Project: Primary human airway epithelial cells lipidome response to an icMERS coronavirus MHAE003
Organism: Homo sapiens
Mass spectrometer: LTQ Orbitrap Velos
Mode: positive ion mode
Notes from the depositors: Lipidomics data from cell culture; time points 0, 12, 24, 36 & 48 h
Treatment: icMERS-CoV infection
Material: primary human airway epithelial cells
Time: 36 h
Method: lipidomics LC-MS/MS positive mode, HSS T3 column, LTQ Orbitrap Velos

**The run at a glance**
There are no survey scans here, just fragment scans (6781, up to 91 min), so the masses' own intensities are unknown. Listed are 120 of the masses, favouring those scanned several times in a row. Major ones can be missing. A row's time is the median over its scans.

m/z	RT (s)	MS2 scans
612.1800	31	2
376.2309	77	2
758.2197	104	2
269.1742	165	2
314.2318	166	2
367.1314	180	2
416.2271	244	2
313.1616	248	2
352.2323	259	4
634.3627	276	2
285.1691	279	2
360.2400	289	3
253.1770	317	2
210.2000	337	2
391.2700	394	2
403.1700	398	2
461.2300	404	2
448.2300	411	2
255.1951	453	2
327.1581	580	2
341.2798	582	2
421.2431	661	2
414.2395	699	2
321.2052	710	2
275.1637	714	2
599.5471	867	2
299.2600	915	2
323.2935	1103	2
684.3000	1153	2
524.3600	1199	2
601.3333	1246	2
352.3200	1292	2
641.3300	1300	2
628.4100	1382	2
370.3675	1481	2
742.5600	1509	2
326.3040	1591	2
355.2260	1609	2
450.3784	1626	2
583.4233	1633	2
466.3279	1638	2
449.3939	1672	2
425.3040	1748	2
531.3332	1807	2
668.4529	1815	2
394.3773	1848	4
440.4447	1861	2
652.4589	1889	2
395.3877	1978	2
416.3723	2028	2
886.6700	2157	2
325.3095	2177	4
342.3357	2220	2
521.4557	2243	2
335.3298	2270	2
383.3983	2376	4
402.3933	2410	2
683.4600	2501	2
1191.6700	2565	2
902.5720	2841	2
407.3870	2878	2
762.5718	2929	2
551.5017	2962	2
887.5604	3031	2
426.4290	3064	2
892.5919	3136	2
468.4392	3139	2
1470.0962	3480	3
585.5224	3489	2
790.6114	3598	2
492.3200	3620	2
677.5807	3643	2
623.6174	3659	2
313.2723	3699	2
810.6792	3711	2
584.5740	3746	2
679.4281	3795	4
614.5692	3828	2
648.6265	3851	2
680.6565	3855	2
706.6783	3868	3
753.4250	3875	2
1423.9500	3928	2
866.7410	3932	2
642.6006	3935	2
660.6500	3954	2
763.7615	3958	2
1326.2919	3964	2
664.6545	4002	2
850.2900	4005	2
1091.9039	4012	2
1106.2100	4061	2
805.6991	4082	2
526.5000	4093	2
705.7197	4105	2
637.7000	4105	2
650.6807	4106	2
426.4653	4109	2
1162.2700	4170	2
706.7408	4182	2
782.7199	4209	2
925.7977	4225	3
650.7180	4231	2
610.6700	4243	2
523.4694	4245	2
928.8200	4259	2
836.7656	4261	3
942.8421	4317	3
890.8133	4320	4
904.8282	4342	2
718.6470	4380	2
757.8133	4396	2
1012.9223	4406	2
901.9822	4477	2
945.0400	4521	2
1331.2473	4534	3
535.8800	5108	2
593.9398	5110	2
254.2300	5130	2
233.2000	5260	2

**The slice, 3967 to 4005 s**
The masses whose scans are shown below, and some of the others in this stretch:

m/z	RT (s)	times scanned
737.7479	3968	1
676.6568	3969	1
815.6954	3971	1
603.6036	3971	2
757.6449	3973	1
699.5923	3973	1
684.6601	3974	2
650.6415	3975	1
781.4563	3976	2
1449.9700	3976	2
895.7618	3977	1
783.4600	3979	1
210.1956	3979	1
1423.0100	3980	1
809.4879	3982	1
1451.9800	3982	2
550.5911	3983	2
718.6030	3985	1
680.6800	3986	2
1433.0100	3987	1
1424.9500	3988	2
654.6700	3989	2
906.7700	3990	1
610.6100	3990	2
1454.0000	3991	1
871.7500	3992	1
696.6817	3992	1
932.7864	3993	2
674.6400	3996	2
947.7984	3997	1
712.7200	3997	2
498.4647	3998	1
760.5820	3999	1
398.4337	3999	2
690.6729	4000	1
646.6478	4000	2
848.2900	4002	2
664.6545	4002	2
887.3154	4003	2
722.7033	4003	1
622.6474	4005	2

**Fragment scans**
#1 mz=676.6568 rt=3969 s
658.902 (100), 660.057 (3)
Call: Ion formula C44H86NO3+; adduct and structure open. A better scan would help confirm this. Some main peaks are unassigned, so the spectrum may be mixed.

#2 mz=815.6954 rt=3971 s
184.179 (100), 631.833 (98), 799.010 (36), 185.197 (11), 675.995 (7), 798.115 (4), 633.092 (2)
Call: Best ion formula, uncertain: C47H96N2O6P+. A better scan would help confirm this. Some main peaks are unassigned, so the spectrum may be mixed.

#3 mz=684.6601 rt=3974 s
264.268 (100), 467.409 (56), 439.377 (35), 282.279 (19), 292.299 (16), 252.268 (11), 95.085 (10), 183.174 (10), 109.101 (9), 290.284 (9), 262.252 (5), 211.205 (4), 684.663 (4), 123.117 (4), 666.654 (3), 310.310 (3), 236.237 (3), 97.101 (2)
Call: Fragments are those of a ceramide. Mass fits Cer 18:1;O2/28:2, C46H87NO3, as [M+H-H2O]+.
Annotated peaks:
- 95.085 C7H11+
- 109.101 C8H13+
- 183.174 C12H23O+
- 211.205 C14H27O+
- 252.268 C17H34N+
- 262.252 C18H32N+
- 264.268 C18H34N+
- 282.279 C18H36NO+
- 290.284 C20H36N+
- 292.299 C20H38N+
- 684.663 C46H86NO2+ (precursor)

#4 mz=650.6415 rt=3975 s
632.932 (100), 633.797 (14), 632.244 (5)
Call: Best ion formula, uncertain: C42H84NO3+. A better scan would help confirm this.

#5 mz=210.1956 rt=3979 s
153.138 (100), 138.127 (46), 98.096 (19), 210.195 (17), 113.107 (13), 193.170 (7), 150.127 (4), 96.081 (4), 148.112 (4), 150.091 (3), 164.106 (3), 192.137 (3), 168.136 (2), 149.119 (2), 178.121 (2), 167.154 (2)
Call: Ion C12H24N3+, likely [M+H]+ of C12H23N3; structure open. Estimated probability 0.85.
Annotated peaks:
- 98.096 C6H12N+
- 113.107 C6H13N2+
- 138.127 C9H16N+
- 150.127 C10H16N+
- 153.138 C9H17N2+
- 193.170 C12H21N2+
- 210.195 C12H24N3+ (precursor)

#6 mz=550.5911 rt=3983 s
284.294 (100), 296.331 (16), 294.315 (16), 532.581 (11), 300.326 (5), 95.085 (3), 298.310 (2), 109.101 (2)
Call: Best ion formula, uncertain: C37H76NO+. A better scan would help confirm this. Estimated probability 0.70.
Annotated peaks:
- 284.294 C18H38NO+
- 294.315 C20H40N+
- 296.331 C20H42N+
- 300.326 C19H42NO+
- 532.581 C37H74N+

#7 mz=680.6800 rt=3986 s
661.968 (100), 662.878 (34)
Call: Best ion formula, uncertain: C44H88NO3+. The selected precursor is its M+2 isotope peak.

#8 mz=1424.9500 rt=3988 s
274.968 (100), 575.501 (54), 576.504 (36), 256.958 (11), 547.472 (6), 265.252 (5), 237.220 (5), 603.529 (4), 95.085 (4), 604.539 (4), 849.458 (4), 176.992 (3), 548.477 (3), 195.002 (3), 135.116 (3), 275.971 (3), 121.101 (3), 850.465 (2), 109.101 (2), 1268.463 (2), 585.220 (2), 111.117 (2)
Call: Best ion formula, uncertain: C77H142NaO17P2+. The selected precursor is its M+1 isotope peak. Estimated probability 0.69.

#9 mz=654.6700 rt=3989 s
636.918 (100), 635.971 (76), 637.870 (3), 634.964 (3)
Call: Reads as inorganic or metal-containing ion. A better scan would help confirm this. Estimated probability 0.78.

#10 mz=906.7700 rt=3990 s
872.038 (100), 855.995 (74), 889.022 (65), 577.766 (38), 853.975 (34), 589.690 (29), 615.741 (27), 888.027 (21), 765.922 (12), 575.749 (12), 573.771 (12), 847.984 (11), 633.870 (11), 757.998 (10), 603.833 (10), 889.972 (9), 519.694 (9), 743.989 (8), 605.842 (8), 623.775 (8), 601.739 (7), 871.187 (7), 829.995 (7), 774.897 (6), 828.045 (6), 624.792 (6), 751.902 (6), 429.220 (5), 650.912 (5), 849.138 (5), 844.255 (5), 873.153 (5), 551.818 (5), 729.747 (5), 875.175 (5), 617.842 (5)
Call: Reads as siloxane background ion. A better scan would help confirm this. Estimated probability 0.93.

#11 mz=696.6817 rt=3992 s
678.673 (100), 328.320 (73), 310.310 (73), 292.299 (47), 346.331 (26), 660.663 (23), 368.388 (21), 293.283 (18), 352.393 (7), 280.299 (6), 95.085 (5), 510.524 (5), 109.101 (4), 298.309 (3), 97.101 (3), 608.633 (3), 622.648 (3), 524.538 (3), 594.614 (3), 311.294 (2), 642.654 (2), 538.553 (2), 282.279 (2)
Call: Tentatively the lipid Cer 44:0;O3 (C44H89NO4, [M+H]+). Estimated probability 0.61.
Annotated peaks:
- 95.085 C7H11+
- 280.299 C19H38N+
- 292.299 C20H38N+
- 293.283 C20H37O+
- 310.310 C20H40NO+
- 328.320 C20H42NO2+
- 346.331 C20H44NO3+
- 352.393 C24H50N+
- 368.388 C24H50NO+
- 510.524 C33H68NO2+
- 660.663 C44H86NO2+
- 678.673 C44H88NO3+

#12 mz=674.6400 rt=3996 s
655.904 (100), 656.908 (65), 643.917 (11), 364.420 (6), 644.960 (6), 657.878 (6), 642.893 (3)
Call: Ion formula C42H85NNaO3+; adduct and structure open. This ion alone may not settle the call.

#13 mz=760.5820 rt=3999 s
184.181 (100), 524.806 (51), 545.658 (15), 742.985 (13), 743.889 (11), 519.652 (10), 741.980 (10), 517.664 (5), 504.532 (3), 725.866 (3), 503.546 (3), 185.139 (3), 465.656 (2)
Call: Ion formula C42H83NO8P+; adduct and structure open.

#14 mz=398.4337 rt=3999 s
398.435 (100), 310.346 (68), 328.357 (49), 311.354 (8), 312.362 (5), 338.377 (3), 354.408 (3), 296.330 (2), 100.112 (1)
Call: Ion formula C26H56NO+; adduct and structure open. Estimated probability 0.99.
Annotated peaks:
- 310.346 C21H44N+
- 312.362 C21H46N+
- 328.357 C21H46NO+
- 398.435 C26H56NO+ (precursor)

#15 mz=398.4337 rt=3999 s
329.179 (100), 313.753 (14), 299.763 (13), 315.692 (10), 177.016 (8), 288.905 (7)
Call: Ion formula C26H56NO+; adduct and structure open. A better scan would help confirm this. Some main peaks are unassigned, so the spectrum may be mixed.

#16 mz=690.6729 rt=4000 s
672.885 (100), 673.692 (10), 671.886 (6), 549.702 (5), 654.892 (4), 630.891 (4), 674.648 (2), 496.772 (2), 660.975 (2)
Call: Best ion formula, uncertain: C45H88NO3+. A better scan would help confirm this.

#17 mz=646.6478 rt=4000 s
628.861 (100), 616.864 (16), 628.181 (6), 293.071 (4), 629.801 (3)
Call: Best ion formula, uncertain: C43H84NO2+. A better scan would help confirm this. Some main peaks are unassigned, so the spectrum may be mixed.

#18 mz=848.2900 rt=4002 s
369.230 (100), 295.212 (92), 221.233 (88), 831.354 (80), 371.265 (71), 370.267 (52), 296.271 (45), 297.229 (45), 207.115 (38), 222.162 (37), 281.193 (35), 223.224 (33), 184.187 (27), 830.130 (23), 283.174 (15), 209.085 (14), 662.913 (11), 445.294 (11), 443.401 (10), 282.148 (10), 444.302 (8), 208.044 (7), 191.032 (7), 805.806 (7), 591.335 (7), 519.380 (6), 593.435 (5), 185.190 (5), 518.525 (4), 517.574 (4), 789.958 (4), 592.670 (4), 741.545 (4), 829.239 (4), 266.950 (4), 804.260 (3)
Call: Reads as siloxane background ion. A better scan would help confirm this. Estimated probability 0.93.

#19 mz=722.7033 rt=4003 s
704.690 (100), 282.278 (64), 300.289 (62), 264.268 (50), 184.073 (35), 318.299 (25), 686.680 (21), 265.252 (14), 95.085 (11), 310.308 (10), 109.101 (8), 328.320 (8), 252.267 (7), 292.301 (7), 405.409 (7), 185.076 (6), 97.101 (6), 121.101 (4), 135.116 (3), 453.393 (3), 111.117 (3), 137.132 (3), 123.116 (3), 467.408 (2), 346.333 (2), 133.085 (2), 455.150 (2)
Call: Best formula C46H91NO4 as [M+H]+; not identified further.
Annotated peaks:
- 95.085 C7H11+
- 97.101 C7H13+
- 109.101 C8H13+
- 252.267 C17H34N+
- 264.268 C18H34N+
- 265.252 C18H33O+
- 282.278 C18H36NO+
- 292.301 C20H38N+
- 300.289 C18H38NO2+
- 310.308 C20H40NO+
- 318.299 C18H40NO3+
- 328.320 C20H42NO2+
- 405.409 C28H53O+
- 686.680 C46H88NO2+
- 704.690 C46H90NO3+

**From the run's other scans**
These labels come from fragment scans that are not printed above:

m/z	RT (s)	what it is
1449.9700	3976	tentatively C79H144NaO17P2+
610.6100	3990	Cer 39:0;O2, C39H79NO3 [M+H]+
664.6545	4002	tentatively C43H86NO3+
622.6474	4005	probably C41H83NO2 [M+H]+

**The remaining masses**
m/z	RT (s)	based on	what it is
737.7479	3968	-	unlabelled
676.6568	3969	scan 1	probably C44H86NO3+ (the spectrum may be mixed)
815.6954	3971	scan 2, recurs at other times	tentatively C47H96N2O6P+ (the spectrum may be mixed) (perhaps background, or a peak's tail)
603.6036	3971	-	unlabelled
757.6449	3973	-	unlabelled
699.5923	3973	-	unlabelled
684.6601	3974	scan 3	Cer 18:1;O2/28:2, C46H87NO3 [M+H-H2O]+
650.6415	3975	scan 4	tentatively C42H84NO3+
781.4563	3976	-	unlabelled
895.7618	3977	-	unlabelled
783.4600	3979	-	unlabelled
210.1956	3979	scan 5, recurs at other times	probably C12H23N3 [M+H]+ (perhaps background, or a peak's tail)
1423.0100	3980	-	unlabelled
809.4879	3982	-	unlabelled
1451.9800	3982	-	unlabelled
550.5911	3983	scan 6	tentatively C37H76NO+
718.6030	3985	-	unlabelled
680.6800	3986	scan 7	perhaps an isotope peak of C44H88NO3+
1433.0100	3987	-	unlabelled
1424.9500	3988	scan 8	perhaps an isotope peak of C77H142NaO17P2+
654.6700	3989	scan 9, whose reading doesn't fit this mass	unlabelled
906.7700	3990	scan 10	probably a siloxane background ion
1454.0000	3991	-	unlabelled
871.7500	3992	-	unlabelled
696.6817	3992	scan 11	tentatively Cer 44:0;O3, C44H89NO4 [M+H]+
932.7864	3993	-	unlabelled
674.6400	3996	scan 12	probably C42H85NNaO3+
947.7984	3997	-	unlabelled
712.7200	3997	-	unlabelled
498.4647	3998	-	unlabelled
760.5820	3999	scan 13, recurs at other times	probably C42H83NO8P+ (perhaps background, or a peak's tail)
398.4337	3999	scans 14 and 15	C26H56NO+
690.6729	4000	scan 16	tentatively C45H88NO3+
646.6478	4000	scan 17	tentatively C43H84NO2+ (the spectrum may be mixed)
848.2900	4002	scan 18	probably a siloxane background ion
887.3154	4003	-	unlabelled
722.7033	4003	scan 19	probably C46H91NO4 [M+H]+